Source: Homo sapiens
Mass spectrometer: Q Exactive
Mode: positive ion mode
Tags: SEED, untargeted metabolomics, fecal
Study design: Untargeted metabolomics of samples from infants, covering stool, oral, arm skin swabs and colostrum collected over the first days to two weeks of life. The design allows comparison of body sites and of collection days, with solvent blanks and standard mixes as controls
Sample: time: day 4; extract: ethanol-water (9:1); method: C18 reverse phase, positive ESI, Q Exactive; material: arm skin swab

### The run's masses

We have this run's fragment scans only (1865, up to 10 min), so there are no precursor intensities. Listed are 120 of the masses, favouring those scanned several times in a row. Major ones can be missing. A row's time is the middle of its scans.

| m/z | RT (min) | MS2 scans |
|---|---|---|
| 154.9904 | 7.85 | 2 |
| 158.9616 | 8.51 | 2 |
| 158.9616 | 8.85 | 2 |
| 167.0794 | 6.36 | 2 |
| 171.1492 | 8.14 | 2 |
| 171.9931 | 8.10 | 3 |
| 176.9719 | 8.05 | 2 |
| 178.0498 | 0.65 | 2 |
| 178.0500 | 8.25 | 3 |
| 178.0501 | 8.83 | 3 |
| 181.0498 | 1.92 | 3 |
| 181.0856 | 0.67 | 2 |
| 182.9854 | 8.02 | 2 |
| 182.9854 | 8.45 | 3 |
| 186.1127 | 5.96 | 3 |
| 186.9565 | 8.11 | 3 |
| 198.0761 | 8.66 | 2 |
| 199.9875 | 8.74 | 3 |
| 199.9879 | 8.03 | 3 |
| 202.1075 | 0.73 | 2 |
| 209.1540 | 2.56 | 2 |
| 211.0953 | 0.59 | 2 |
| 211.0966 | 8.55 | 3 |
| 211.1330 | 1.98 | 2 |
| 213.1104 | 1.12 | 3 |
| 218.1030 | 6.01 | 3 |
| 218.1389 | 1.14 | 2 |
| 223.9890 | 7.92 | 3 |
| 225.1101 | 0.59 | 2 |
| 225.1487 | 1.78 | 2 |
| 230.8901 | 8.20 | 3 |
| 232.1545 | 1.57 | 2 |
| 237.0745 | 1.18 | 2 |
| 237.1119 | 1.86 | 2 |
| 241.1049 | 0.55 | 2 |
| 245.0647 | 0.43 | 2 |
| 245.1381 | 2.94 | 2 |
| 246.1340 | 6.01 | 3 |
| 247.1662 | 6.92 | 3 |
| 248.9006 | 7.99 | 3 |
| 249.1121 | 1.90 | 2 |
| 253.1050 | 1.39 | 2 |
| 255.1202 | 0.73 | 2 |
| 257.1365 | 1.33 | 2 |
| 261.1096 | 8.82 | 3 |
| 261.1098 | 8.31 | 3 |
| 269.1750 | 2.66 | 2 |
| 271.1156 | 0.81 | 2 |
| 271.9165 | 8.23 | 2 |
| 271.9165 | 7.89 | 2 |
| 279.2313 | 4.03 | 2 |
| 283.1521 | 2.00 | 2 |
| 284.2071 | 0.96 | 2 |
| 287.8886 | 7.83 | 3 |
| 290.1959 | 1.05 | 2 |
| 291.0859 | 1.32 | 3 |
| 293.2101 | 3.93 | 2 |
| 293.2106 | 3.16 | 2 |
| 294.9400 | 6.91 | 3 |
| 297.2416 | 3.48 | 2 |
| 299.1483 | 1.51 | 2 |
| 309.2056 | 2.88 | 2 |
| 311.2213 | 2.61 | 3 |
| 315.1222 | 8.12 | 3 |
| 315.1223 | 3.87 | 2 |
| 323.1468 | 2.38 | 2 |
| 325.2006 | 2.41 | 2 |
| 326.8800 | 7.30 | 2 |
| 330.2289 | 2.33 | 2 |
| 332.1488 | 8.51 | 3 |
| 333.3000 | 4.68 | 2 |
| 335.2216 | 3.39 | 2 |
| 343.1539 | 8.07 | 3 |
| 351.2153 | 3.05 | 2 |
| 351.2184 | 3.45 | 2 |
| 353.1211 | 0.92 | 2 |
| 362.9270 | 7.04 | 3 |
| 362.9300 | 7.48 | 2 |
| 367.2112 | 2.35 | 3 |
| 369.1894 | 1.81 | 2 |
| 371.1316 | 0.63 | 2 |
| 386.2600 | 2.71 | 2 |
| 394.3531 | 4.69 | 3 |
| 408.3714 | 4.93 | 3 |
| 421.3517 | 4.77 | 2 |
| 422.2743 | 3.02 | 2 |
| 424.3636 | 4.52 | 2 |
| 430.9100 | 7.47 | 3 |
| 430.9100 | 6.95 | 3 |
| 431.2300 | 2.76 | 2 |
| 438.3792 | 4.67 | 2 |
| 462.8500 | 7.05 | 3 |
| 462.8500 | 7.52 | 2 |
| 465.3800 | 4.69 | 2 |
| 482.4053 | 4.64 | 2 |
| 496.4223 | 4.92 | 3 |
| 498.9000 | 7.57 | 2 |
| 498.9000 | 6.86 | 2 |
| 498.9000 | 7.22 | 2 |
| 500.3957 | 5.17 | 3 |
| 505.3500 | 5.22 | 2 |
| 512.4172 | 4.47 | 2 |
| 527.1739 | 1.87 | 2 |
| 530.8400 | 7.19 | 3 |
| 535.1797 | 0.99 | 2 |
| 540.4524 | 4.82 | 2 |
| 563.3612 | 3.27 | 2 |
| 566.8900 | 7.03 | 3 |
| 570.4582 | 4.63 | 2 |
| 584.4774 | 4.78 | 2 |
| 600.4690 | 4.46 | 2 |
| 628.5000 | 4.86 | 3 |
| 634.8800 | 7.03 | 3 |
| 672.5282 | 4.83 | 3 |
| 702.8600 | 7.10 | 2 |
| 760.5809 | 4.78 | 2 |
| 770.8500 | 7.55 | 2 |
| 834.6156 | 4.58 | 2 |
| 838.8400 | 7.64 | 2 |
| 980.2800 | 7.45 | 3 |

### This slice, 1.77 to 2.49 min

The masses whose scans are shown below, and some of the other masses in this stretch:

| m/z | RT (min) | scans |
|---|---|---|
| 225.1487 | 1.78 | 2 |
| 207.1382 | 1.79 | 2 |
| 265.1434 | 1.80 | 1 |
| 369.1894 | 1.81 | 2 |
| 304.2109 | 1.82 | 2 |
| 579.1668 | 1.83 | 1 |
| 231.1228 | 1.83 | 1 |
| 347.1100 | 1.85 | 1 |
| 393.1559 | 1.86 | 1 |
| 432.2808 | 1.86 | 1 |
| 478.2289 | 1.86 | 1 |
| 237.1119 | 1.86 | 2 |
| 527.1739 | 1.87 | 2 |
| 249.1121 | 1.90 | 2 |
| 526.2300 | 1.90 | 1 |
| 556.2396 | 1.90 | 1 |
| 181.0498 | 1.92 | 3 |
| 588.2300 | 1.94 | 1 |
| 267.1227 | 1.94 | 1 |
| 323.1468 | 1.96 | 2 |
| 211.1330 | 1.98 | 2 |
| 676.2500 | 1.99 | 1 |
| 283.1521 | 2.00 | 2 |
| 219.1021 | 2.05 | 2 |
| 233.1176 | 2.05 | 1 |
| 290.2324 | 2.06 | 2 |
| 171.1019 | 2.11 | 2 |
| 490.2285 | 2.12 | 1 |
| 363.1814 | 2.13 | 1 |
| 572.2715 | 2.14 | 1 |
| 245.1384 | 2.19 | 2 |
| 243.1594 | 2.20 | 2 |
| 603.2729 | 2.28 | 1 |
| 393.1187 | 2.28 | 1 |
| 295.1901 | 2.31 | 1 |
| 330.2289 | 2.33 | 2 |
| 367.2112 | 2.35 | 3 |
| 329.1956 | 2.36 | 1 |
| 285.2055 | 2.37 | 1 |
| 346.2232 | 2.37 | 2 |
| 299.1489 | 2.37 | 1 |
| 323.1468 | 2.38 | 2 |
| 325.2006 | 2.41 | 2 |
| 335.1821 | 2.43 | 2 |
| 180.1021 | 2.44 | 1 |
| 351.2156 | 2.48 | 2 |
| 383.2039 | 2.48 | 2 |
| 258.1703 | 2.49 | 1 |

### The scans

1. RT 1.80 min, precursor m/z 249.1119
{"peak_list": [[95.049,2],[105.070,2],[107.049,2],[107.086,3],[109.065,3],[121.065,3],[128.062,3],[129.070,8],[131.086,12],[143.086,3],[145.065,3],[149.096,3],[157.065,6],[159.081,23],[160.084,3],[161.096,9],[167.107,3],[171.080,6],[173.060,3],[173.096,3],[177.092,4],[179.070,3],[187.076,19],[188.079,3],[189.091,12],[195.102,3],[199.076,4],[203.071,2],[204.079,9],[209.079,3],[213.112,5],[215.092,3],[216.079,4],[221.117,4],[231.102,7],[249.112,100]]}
Composition C14H17O4+; not identified further.
Annotated peaks: 249.112 precursor | 231.102 C14H15O3+ (H2O lost) | 221.117 C13H17O3+ (CO lost) | 216.079 C13H12O3+• | 204.079 C12H12O3+• | 203.071 C12H11O3+ (C2H6O lost) | 199.076 C13H11O2+ | 195.102 C11H15O3+ (C3H2O lost) | 189.091 C12H13O2+ (C2H4O2 lost) | 187.076 C12H11O2+ (C2H6O2 lost) | 179.070 C10H11O3+ (C4H6O lost) | 177.092 C11H13O2+ (C3H4O2 lost) | 173.096 C12H13O+ (C2H4O3 lost) | 173.060 C11H9O2+ (C3H8O2 lost) | 171.080 C12H11O+ (C2H6O3 lost) | 167.107 C10H15O2+ (C4H2O2 lost) | 161.096 C11H13O+ (C3H4O3 lost) | 159.081 C11H11O+ (C3H6O3 lost) | 157.065 C11H9O+ (C3H8O3 lost) | 149.096 C10H13O+ (C4H4O3 lost) | 145.065 C10H9O+ (C4H8O3 lost) | 143.086 C11H11+ (C3H6O4 lost) | 131.086 C10H11+ (C4H6O4 lost) | 129.070 C10H9+ (C4H8O4 lost) | 128.062 C10H8+• | 121.065 C8H9O+ (C6H8O3 lost) | 109.065 C7H9O+ (C7H8O3 lost) | 107.086 C8H11+ (C6H6O4 lost) | 107.049 C7H7O+ (C7H10O3 lost) | 105.070 C8H9+ (C6H8O4 lost) | 95.049 C6H7O+ (C8H10O3 lost)

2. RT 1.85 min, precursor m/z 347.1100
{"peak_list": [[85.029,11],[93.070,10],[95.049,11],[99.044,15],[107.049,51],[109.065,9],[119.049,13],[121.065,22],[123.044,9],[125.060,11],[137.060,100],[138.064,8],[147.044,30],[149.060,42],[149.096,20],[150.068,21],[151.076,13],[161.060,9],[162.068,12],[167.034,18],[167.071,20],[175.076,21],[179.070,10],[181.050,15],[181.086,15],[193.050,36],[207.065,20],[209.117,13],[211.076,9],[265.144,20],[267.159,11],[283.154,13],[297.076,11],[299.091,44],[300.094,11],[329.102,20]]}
C18H19O7+; most likely C18H18O7 as [M+H]+. No structure assigned.
Annotated peaks: 329.102 C18H17O6+ (H2O lost) | 299.091 C17H15O5+ (CH4O2 lost) | 297.076 C17H13O5+ | 211.076 C14H11O2+ (C4H8O5 lost) | 207.065 C11H11O4+ (C7H8O3 lost) | 193.050 C10H9O4+ (C8H10O3 lost) | 181.086 C10H13O3+ (C8H6O4 lost) | 181.050 C9H9O4+ (C9H10O3 lost) | 179.070 C10H11O3+ (C8H8O4 lost) | 175.076 C11H11O2+ (C7H8O5 lost) | 167.071 C9H11O3+ (C9H8O4 lost) | 167.034 C8H7O4+ (C10H12O3 lost) | 162.068 C10H10O2+• | 161.060 C10H9O2+ (C8H10O5 lost) | 151.076 C9H11O2+ (C9H8O5 lost) | 150.068 C9H10O2+• | 149.096 C10H13O+ (C8H6O6 lost) | 149.060 C9H9O2+ (C9H10O5 lost) | 147.044 C9H7O2+ | 137.060 C8H9O2+ | 125.060 C7H9O2+ | 123.044 C7H7O2+ | 121.065 C8H9O+ | 119.049 C8H7O+ | 109.065 C7H9O+ | 107.049 C7H7O+ | 99.044 C5H7O2+ | 95.049 C6H7O+ | 93.070 C7H9+ | 85.029 C4H5O2+

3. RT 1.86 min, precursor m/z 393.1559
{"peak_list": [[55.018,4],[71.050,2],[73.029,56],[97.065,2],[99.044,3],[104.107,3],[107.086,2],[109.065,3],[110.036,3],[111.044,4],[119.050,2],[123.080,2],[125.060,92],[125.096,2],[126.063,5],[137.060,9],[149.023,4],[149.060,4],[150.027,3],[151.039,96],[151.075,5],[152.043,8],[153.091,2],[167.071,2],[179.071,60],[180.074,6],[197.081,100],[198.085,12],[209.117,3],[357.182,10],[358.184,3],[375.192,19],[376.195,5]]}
Composition C20H25O8+; not identified further. Class: Organooxygen compounds.
Annotated peaks: 197.081 C10H13O4+ (C10H12O4 lost) | 179.071 C10H11O3+ | 151.075 C9H11O2+ | 151.039 C8H7O3+ | 149.060 C9H9O2+ | 137.060 C8H9O2+ | 125.060 C7H9O2+ | 73.029 C3H5O2+

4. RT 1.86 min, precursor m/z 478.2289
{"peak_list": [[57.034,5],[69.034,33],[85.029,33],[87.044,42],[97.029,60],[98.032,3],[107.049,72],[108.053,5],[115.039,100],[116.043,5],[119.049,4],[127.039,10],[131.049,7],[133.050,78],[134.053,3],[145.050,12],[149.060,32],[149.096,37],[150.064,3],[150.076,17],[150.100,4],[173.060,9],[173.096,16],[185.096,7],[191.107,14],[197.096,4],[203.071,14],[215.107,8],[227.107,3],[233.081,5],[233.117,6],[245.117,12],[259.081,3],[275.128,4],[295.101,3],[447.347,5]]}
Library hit: CC(CCc1ccc(O)cc1)OC1OC(COC2OCC(O)(CO)C2O)C(O)C(O)C1O; C21H32O11; [M+NH4]+. No standard was run, so an isomer is possible. Class: Lipids and lipid-like molecules > Fatty Acyls.
Annotated peaks: 245.117 C15H17O3+ | 233.117 C14H17O3+ | 233.081 C13H13O4+ | 227.107 C15H15O2+ | 215.107 C14H15O2+ | 203.071 C12H11O3+ | 197.096 C14H13O+ | 191.107 C12H15O2+ | 185.096 C13H13O+ | 173.096 C12H13O+ | 173.060 C11H9O2+ | 150.076 C5H12NO4+ | 149.096 C10H13O+ | 149.060 C9H9O2+ | 145.050 C6H9O4+ | 133.050 C5H9O4+ | 131.049 C9H7O+ | 127.039 C6H7O3+ | 119.049 C8H7O+ | 115.039 C5H7O3+ | 107.049 C7H7O+ | 97.029 C5H5O2+ | 87.044 C4H7O2+ | 85.029 C4H5O2+ | 69.034 C4H5O+ | 57.034 C3H5O+

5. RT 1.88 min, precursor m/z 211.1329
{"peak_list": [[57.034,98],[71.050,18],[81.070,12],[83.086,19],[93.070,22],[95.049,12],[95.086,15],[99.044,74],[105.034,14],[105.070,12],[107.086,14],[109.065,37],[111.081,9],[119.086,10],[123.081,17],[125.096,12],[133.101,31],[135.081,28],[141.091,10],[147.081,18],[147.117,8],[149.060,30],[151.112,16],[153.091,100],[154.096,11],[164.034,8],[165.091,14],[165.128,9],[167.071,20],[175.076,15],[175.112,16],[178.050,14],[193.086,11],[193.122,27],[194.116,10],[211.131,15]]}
Composition C12H19O3+; not identified further.
Annotated peaks: 193.122 C12H17O2+ (H2O lost) | 175.112 C12H15O+ (2 H2O lost) | 167.071 C9H11O3+ (C3H8 lost) | 165.128 C11H17O+ (CH2O2 lost) | 165.091 C10H13O2+ (C2H6O lost) | 153.091 C9H13O2+ (C3H6O lost) | 151.112 C10H15O+ (C2H4O2 lost) | 149.060 C9H9O2+ | 147.117 C11H15+ (CH2O2 + H2O lost) | 147.081 C10H11O+ | 141.091 C8H13O2+ (C4H6O lost) | 135.081 C9H11O+ (C3H8O2 lost) | 133.101 C10H13+ (C2H6O3 lost) | 125.096 C8H13O+ (C4H6O2 lost) | 119.086 C9H11+ (C3H8O3 lost) | 111.081 C7H11O+ (C5H8O2 lost) | 109.065 C7H9O+ (C5H10O2 lost) | 107.086 C8H11+ (C4H8O3 lost) | 105.070 C8H9+ (C4H10O3 lost) | 105.034 C7H5O+ | 99.044 C5H7O2+ (C7H12O lost) | 95.086 C7H11+ (C5H8O3 lost) | 95.049 C6H7O+ (C6H12O2 lost) | 93.070 C7H9+ (C5H10O3 lost) | 83.086 C6H11+ (C6H8O3 lost) | 81.070 C6H9+ (C6H10O3 lost) | 71.050 C4H7O+ (C8H12O2 lost) | 57.034 C3H5O+ (C9H14O2 lost)

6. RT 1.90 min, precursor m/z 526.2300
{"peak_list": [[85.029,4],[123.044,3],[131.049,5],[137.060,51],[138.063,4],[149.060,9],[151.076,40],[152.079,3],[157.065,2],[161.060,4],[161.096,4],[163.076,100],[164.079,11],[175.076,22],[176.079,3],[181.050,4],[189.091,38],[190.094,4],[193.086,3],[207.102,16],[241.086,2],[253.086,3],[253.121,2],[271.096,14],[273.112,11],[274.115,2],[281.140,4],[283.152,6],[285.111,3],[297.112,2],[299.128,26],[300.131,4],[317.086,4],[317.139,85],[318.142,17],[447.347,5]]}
C25H36NO11+; most likely C25H32O11 as [M+NH4]+. No structure assigned. Class: 2-arylbenzofuran flavonoids.
Annotated peaks: 317.139 C18H21O5+ | 299.128 C18H19O4+ | 281.140 C15H21O5+ | 273.112 C16H17O4+ | 271.096 C16H15O4+ | 207.102 C12H15O3+ | 189.091 C12H13O2+ | 175.076 C11H11O2+ | 163.076 C10H11O2+ | 161.096 C11H13O+ | 161.060 C10H9O2+ | 151.076 C9H11O2+ | 149.060 C9H9O2+ | 137.060 C8H9O2+ | 131.049 C9H7O+ | 85.029 C4H5O2+
Structure candidates for C25H32O11 [M+NH4]+, most likely first: 4,7'-Epoxy-3'-methoxy-4',5,9,9'-lignanetetrol 9'-glucoside, COc1cc(C2Oc3c(O)cc(CCCO)cc3C2COC2OC(CO)C(O)C(O)C2O)ccc1O: 0.07 | COc1cc(CCCO)cc2c1OC(c1ccc(O)c(O)c1)C2COC1OC(CO)C(O)C(O)C1O (in silico): 0.04 | COc1cc(C2Oc3cc(CCCO)c(OC4OC(CO)C(O)C(O)C4O)cc3C2CO)ccc1O: 0.04 | other: 0.85

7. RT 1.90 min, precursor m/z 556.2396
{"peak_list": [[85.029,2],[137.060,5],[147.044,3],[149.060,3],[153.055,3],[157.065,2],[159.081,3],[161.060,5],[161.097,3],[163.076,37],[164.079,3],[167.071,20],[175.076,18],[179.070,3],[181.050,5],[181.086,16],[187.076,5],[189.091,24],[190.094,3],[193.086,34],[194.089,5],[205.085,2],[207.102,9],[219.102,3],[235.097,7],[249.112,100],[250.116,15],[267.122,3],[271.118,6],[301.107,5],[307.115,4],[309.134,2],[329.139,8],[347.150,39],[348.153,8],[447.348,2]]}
C26H38NO12+; most likely C26H34O12 as [M+NH4]+. No structure assigned.
Annotated peaks: 347.150 C19H23O6+ | 329.139 C19H21O5+ | 301.107 C17H17O5+ | 271.118 C13H19O6+ | 249.112 C14H17O4+ | 235.097 C13H15O4+ | 207.102 C12H15O3+ | 193.086 C11H13O3+ | 189.091 C12H13O2+ | 187.076 C12H11O2+ | 181.086 C10H13O3+ | 181.050 C9H9O4+ | 175.076 C11H11O2+ | 167.071 C9H11O3+ | 163.076 C10H11O2+ | 161.060 C10H9O2+ | 137.060 C8H9O2+

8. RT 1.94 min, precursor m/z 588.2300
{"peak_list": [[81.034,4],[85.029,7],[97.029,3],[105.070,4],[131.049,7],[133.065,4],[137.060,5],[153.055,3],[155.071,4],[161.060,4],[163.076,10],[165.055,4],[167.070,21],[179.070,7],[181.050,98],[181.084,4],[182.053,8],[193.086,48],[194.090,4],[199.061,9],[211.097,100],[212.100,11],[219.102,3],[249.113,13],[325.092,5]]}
C26H38NO14+; most likely C26H34O14 as [M+NH4]+. No structure assigned.
Annotated peaks: 325.092 C15H17O8+ | 249.113 C14H17O4+ | 211.097 C11H15O4+ | 199.061 C9H11O5+ | 193.086 C11H13O3+ | 181.050 C9H9O4+ | 179.070 C10H11O3+ | 167.070 C9H11O3+ | 163.076 C10H11O2+ | 155.071 C8H11O3+ | 137.060 C8H9O2+ | 133.065 C9H9O+ | 131.049 C9H7O+ | 85.029 C4H5O2+

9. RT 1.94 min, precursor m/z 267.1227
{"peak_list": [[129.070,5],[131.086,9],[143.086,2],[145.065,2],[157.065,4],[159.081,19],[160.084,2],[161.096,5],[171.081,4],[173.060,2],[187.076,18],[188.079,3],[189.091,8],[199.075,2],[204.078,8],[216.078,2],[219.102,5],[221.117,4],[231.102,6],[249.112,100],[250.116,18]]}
C14H19O5+; most likely C14H18O5 as [M+H]+. No structure assigned.
Annotated peaks: 249.112 C14H17O4+ (H2O lost) | 231.102 C14H15O3+ (2 H2O lost) | 219.102 C13H15O3+ (CH4O2 lost) | 189.091 C12H13O2+ (C2H6O3 lost) | 187.076 C12H11O2+ | 161.096 C11H13O+ (C3H6O4 lost) | 159.081 C11H11O+ (C3H8O4 lost) | 131.086 C10H11+ (C4H8O5 lost) | 129.070 C10H9+ (C4H10O5 lost)

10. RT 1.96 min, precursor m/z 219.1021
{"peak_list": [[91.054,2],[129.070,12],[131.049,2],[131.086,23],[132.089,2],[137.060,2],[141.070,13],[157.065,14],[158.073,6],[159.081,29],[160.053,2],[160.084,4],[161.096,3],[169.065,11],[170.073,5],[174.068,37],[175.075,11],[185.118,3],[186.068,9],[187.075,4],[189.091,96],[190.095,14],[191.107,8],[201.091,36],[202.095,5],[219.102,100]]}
Composition C13H15O3+; not identified further. Possibly formed in the source.
Annotated peaks: 219.102 precursor | 201.091 C13H13O2+ (H2O lost) | 191.107 C12H15O2+ (CO lost) | 189.091 C12H13O2+ (CH2O lost) | 187.075 C12H11O2+ (CH4O lost) | 175.075 C11H11O2+ (C2H4O lost) | 174.068 C11H10O2+• | 169.065 C12H9O+ | 159.081 C11H11O+ (C2H4O2 lost) | 157.065 C11H9O+ (C2H6O2 lost) | 141.070 C11H9+ (C2H6O3 lost) | 131.086 C10H11+ (C3H4O3 lost) | 129.070 C10H9+ (C3H6O3 lost)

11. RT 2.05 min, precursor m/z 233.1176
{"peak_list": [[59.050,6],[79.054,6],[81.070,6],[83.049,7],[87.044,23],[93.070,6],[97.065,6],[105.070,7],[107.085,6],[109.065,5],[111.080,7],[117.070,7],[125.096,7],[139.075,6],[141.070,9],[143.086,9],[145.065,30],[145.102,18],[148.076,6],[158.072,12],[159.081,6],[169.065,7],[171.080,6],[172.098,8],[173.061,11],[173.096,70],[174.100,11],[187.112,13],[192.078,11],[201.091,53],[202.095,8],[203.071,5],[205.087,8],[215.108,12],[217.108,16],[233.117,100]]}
Composition C14H17O3+; not identified further.
Annotated peaks: 233.117 precursor | 215.108 C14H15O2+ (H2O lost) | 205.087 C12H13O3+ (C2H4 lost) | 203.071 C12H11O3+ (C2H6 lost) | 201.091 C13H13O2+ (CH4O lost) | 192.078 C11H12O3+• | 187.112 C13H15O+ (CH2O2 lost) | 173.096 C12H13O+ (C2H4O2 lost) | 173.061 C11H9O2+ (C3H8O lost) | 171.080 C12H11O+ (C2H6O2 lost) | 169.065 C12H9O+ | 159.081 C11H11O+ (C3H6O2 lost) | 158.072 C11H10O+• | 145.102 C11H13+ (C3H4O3 lost) | 145.065 C10H9O+ (C4H8O2 lost) | 143.086 C11H11+ (C3H6O3 lost) | 141.070 C11H9+ (C3H8O3 lost) | 139.075 C8H11O2+ (C6H6O lost) | 125.096 C8H13O+ (C6H4O2 lost) | 117.070 C9H9+ (C5H8O3 lost) | 111.080 C7H11O+ (C7H6O2 lost) | 109.065 C7H9O+ (C7H8O2 lost) | 107.085 C8H11+ (C6H6O3 lost) | 105.070 C8H9+ (C6H8O3 lost) | 97.065 C6H9O+ (C8H8O2 lost) | 93.070 C7H9+ (C7H8O3 lost) | 87.044 C4H7O2+ (C10H10O lost) | 83.049 C5H7O+ (C9H10O2 lost) | 81.070 C6H9+ (C8H8O3 lost) | 79.054 C6H7+ (C8H10O3 lost) | 59.050 C3H7O+ (C11H10O2 lost)

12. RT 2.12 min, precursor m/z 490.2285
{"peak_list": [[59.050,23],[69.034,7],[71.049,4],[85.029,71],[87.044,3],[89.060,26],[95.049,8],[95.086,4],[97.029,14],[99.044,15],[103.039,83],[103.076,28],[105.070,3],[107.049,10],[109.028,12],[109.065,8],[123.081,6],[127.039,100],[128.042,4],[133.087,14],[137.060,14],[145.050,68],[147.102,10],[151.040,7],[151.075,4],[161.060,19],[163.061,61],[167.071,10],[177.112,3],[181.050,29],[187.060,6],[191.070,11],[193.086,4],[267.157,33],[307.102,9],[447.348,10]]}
C22H36NO11+; most likely C22H32O11 as [M+NH4]+. No structure assigned.
Annotated peaks: 307.102 C12H19O9+ (C10H17NO2 lost) | 191.070 C11H11O3+ | 187.060 C8H11O5+ | 181.050 C9H9O4+ | 167.071 C9H11O3+ | 163.061 C6H11O5+ | 161.060 C10H9O2+ | 151.040 C8H7O3+ | 147.102 C7H15O3+ | 145.050 C6H9O4+ | 137.060 C8H9O2+ | 133.087 C6H13O3+ | 127.039 C6H7O3+ | 109.065 C7H9O+ | 109.028 C6H5O2+ | 107.049 C7H7O+ | 103.076 C5H11O2+ | 103.039 C4H7O3+ | 99.044 C5H7O2+ | 97.029 C5H5O2+ | 95.049 C6H7O+ | 89.060 C4H9O2+ | 85.029 C4H5O2+ | 69.034 C4H5O+ | 59.050 C3H7O+
Structure candidates for C22H32O11 [M+NH4]+, most likely first: CC(CCc1ccc(O)cc1)OC1OC(COC(=O)CC(C)(O)CC(=O)O)C(O)C(O)C1O: 0.23 | other: 0.77

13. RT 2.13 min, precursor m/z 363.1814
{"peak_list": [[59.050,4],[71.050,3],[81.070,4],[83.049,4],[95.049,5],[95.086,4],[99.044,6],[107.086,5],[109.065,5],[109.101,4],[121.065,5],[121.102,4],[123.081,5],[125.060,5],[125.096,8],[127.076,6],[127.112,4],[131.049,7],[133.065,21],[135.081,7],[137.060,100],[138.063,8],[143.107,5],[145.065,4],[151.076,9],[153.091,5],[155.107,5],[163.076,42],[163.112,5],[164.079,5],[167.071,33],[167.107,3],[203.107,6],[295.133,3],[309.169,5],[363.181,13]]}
Composition C20H27O6+; not identified further.
Annotated peaks: 363.181 precursor | 309.169 C17H25O5+ (C3H2O lost) | 203.107 C13H15O2+ (C7H12O4 lost) | 167.071 C9H11O3+ (C11H16O3 lost) | 163.112 C11H15O+ | 163.076 C10H11O2+ | 155.107 C9H15O2+ | 153.091 C9H13O2+ | 151.076 C9H11O2+ | 145.065 C10H9O+ | 143.107 C8H15O2+ | 137.060 C8H9O2+ | 135.081 C9H11O+ | 133.065 C9H9O+ | 131.049 C9H7O+ | 127.076 C7H11O2+ | 125.096 C8H13O+ | 125.060 C7H9O2+ | 121.065 C8H9O+ | 109.065 C7H9O+ | 107.086 C8H11+ | 99.044 C5H7O2+ | 95.049 C6H7O+ | 59.050 C3H7O+

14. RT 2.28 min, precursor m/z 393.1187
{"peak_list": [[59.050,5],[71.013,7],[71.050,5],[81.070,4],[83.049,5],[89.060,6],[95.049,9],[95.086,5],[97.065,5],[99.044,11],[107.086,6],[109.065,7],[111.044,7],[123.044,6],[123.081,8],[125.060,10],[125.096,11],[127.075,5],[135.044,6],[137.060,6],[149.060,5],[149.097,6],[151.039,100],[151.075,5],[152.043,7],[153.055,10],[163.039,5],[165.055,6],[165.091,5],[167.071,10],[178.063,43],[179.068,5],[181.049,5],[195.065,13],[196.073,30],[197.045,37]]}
C19H21O9+; most likely C19H20O9 as [M+H]+. No structure assigned.
Annotated peaks: 197.045 C9H9O5+ (C10H12O4 lost) | 196.073 C10H12O4+• | 195.065 C10H11O4+ (C9H10O5 lost) | 181.049 C9H9O4+ | 178.063 C10H10O3+• | 167.071 C9H11O3+ | 165.091 C10H13O2+ | 165.055 C9H9O3+ | 163.039 C9H7O3+ | 153.055 C8H9O3+ | 151.075 C9H11O2+ | 151.039 C8H7O3+ | 149.097 C10H13O+ | 149.060 C9H9O2+ | 137.060 C8H9O2+ | 135.044 C8H7O2+ | 127.075 C7H11O2+ | 125.096 C8H13O+ | 125.060 C7H9O2+ | 123.044 C7H7O2+ | 111.044 C6H7O2+ | 109.065 C7H9O+ | 107.086 C8H11+ | 99.044 C5H7O2+ | 97.065 C6H9O+ | 95.086 C7H11+ | 95.049 C6H7O+ | 89.060 C4H9O2+ | 83.049 C5H7O+ | 81.070 C6H9+ | 71.050 C4H7O+ | 71.013 C3H3O2+ | 59.050 C3H7O+
Structure candidates for C19H20O9 [M+H]+, most likely first: COc1cc(C(=O)C(CO)Oc2c(OC)cc(C(=O)O)cc2OC)ccc1O (in silico): 0.18 | other: 0.82

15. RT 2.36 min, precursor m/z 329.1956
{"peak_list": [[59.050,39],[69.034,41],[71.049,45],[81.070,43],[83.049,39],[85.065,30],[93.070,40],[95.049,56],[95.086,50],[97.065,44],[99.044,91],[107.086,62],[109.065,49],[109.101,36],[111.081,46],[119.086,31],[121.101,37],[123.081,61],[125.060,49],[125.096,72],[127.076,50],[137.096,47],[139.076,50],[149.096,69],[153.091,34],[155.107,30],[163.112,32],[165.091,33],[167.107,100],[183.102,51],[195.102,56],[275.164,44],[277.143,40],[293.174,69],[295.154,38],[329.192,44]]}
C17H29O6+; most likely C17H28O6 as [M+H]+. No structure assigned. This ion alone may not settle the call.
Annotated peaks: 295.154 C16H23O5+ | 293.174 C17H25O4+ (2 H2O lost) | 277.143 C16H21O4+ | 275.164 C17H23O3+ (3 H2O lost) | 195.102 C11H15O3+ (C6H14O3 lost) | 183.102 C10H15O3+ (C7H14O3 lost) | 167.107 C10H15O2+ (C7H14O4 lost) | 165.091 C10H13O2+ (C7H16O4 lost) | 163.112 C11H15O+ (C6H14O5 lost) | 155.107 C9H15O2+ (C8H14O4 lost) | 153.091 C9H13O2+ (C8H16O4 lost) | 149.096 C10H13O+ (C7H16O5 lost) | 139.076 C8H11O2+ (C9H18O4 lost) | 137.096 C9H13O+ (C8H16O5 lost) | 127.076 C7H11O2+ | 125.096 C8H13O+ | 125.060 C7H9O2+ | 121.101 C9H13+ | 119.086 C9H11+ | 111.081 C7H11O+ | 109.101 C8H13+ | 109.065 C7H9O+ | 107.086 C8H11+ | 99.044 C5H7O2+ | 97.065 C6H9O+ | 95.086 C7H11+ | 95.049 C6H7O+ | 93.070 C7H9+ | 85.065 C5H9O+ | 83.049 C5H7O+ | 81.070 C6H9+ | 71.049 C4H7O+ | 69.034 C4H5O+ | 59.050 C3H7O+

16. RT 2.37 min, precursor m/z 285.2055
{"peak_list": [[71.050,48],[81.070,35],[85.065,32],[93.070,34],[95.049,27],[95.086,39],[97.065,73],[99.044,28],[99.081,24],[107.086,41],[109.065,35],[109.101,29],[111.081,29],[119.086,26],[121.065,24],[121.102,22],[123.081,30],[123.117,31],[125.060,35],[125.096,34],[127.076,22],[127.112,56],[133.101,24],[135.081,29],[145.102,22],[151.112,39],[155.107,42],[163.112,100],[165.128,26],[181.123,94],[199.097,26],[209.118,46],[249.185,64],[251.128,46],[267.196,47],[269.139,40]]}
Composition C16H29O4+; not identified further.
Annotated peaks: 267.196 C16H27O3+ (H2O lost) | 249.185 C16H25O2+ (2 H2O lost) | 199.097 C10H15O4+ (C6H14 lost) | 181.123 C11H17O2+ (C5H12O2 lost) | 165.128 C11H17O+ (C5H12O3 lost) | 155.107 C9H15O2+ (C7H14O2 lost) | 151.112 C10H15O+ (C6H14O3 lost) | 145.102 C11H13+ | 135.081 C9H11O+ | 133.101 C10H13+ | 127.112 C8H15O+ (C8H14O3 lost) | 127.076 C7H11O2+ (C9H18O2 lost) | 125.096 C8H13O+ (C8H16O3 lost) | 125.060 C7H9O2+ (C9H20O2 lost) | 123.117 C9H15+ (C7H14O4 lost) | 121.102 C9H13+ (C7H16O4 lost) | 121.065 C8H9O+ | 119.086 C9H11+ | 111.081 C7H11O+ (C9H18O3 lost) | 109.101 C8H13+ (C8H16O4 lost) | 109.065 C7H9O+ (C9H20O3 lost) | 107.086 C8H11+ (C8H18O4 lost) | 99.081 C6H11O+ (C10H18O3 lost) | 99.044 C5H7O2+ (C11H22O2 lost) | 97.065 C6H9O+ (C10H20O3 lost) | 95.086 C7H11+ (C9H18O4 lost) | 95.049 C6H7O+ (C10H22O3 lost) | 93.070 C7H9+ (C9H20O4 lost) | 85.065 C5H9O+ | 81.070 C6H9+ | 71.050 C4H7O+

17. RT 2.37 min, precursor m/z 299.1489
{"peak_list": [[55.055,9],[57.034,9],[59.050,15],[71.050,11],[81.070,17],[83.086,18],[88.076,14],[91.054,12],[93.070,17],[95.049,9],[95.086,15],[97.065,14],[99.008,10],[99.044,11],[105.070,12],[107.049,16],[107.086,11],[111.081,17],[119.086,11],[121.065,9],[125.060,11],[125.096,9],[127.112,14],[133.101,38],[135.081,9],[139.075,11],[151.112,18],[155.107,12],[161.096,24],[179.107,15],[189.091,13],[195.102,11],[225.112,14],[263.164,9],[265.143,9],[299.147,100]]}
C15H23O6+; most likely C15H22O6 as [M+H]+. No structure assigned. A better scan would help confirm this.
Annotated peaks: 299.147 precursor | 225.112 C12H17O4+ (C3H6O2 lost) | 195.102 C11H15O3+ (C4H8O3 lost) | 189.091 C12H13O2+ | 179.107 C11H15O2+ (C4H8O4 lost) | 161.096 C11H13O+ (C4H10O5 lost) | 155.107 C9H15O2+ (C6H8O4 lost) | 151.112 C10H15O+ (C5H8O5 lost) | 139.075 C8H11O2+ (C7H12O4 lost) | 135.081 C9H11O+ (C6H12O5 lost) | 133.101 C10H13+ (C5H10O6 lost) | 127.112 C8H15O+ (C7H8O5 lost) | 125.096 C8H13O+ (C7H10O5 lost) | 125.060 C7H9O2+ (C8H14O4 lost) | 121.065 C8H9O+ (C7H14O5 lost) | 119.086 C9H11+ (C6H12O6 lost) | 111.081 C7H11O+ (C8H12O5 lost) | 107.086 C8H11+ (C7H12O6 lost) | 107.049 C7H7O+ (C8H16O5 lost) | 105.070 C8H9+ (C7H14O6 lost) | 99.044 C5H7O2+ | 99.008 C4H3O3+ | 97.065 C6H9O+ | 95.086 C7H11+ | 95.049 C6H7O+ | 93.070 C7H9+ | 91.054 C7H7+ | 83.086 C6H11+ | 81.070 C6H9+ | 71.050 C4H7O+ | 59.050 C3H7O+ | 57.034 C3H5O+ | 55.055 C4H7+

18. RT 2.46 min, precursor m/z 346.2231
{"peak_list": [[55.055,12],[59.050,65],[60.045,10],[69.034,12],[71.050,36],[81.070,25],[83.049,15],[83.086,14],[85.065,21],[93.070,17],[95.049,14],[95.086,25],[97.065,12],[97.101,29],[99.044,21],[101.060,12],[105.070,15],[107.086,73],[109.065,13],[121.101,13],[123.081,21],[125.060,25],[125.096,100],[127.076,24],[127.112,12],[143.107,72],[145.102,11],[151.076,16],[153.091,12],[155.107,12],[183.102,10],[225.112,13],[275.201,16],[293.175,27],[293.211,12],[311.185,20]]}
Appears at about the same time as scan 15, and together they fit one molecule, C17H28O6, as [M+H]+ there and [M+NH4]+ here. The ion is then C17H32NO6+.
Annotated peaks: 311.185 C17H27O5+ (H2O + NH3 lost) | 293.175 C17H25O4+ (2 H2O + NH3 lost) | 183.102 C10H15O3+ (C7H17NO3 lost) | 155.107 C9H15O2+ (C8H17NO4 lost) | 153.091 C9H13O2+ (C8H19NO4 lost) | 151.076 C9H11O2+ | 145.102 C11H13+ | 143.107 C8H15O2+ | 127.112 C8H15O+ | 127.076 C7H11O2+ | 125.096 C8H13O+ | 125.060 C7H9O2+ | 121.101 C9H13+ | 109.065 C7H9O+ | 107.086 C8H11+ | 105.070 C8H9+ | 101.060 C5H9O2+ | 99.044 C5H7O2+ | 97.101 C7H13+ | 97.065 C6H9O+ | 95.086 C7H11+ | 95.049 C6H7O+ | 93.070 C7H9+ | 85.065 C5H9O+ | 83.086 C6H11+ | 83.049 C5H7O+ | 81.070 C6H9+ | 71.050 C4H7O+ | 69.034 C4H5O+ | 59.050 C3H7O+ | 55.055 C4H7+

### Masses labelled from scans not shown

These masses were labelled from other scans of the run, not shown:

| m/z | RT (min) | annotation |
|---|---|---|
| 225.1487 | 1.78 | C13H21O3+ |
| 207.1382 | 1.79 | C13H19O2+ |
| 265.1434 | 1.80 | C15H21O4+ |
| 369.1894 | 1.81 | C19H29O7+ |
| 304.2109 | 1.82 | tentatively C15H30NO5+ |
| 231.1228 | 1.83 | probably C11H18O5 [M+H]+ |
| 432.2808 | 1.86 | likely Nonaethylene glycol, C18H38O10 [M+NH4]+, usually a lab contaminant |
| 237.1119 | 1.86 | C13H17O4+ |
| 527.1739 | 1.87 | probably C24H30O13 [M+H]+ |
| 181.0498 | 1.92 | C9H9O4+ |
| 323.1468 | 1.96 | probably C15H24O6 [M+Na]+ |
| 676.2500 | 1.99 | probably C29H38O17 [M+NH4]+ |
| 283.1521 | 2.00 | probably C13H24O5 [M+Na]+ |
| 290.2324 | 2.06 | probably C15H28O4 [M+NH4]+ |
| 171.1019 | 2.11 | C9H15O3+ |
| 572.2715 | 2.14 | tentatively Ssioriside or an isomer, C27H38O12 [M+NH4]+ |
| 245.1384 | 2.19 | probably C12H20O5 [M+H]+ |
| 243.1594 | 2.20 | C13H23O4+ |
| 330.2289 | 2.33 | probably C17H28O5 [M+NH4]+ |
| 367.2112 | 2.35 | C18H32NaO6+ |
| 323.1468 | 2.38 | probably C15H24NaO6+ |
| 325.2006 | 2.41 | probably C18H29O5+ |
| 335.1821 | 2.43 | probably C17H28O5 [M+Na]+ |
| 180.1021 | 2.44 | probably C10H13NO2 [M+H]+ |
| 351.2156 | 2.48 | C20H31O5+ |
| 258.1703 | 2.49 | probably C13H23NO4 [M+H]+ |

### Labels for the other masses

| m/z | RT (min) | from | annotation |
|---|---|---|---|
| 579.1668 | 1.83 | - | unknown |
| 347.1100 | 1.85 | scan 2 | probably C18H18O7 [M+H]+ |
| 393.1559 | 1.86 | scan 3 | C20H25O8+ |
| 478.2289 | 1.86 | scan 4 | putatively CC(CCc1ccc(O)cc1)OC1OC(COC2OCC(O)(CO)C2O)C(O)C(O)C1O or an isomer, C21H32O11 [M+NH4]+ |
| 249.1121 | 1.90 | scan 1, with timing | probably [M+H-H2O]+ of the molecule that gives 267.1227 (C14H18O5) |
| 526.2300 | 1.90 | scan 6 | probably C25H32O11 [M+NH4]+ |
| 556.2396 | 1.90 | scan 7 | probably C26H34O12 [M+NH4]+ |
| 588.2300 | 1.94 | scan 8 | probably C26H34O14 [M+NH4]+ |
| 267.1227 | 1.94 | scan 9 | probably C14H18O5 [M+H]+ |
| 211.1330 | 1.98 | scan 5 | C12H19O3+ |
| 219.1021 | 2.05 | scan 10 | C13H15O3+ |
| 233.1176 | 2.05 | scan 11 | C14H17O3+ |
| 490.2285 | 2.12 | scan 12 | probably C22H32O11 [M+NH4]+ |
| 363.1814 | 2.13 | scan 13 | C20H27O6+ |
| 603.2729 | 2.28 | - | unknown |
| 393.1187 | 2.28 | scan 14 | probably C19H20O9 [M+H]+ |
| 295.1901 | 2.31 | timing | probably [M+H-H2O]+ of the molecule that gives 330.2289 (C17H28O5) |
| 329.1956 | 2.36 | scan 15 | probably C17H28O6 [M+H]+ |
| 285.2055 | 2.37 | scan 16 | C16H29O4+ |
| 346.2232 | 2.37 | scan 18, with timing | probably [M+NH4]+ of the molecule that gives 329.1956 (C17H28O6) |
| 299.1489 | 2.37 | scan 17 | probably C15H22O6 [M+H]+ |
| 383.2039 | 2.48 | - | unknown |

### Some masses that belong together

- At 1.94 min, 2 masses probably come from one molecule, C14H18O5: 267.1227 [M+H]+ and 249.1121 [M+H-H2O]+.
- At 2.33 min, 2 masses probably come from one molecule, C17H28O5: 330.2289 [M+NH4]+ and 295.1901 [M+H-H2O]+.
- At 2.36 min, 2 masses probably come from one molecule, C17H28O6: 329.1956 [M+H]+ and 346.2232 [M+NH4]+.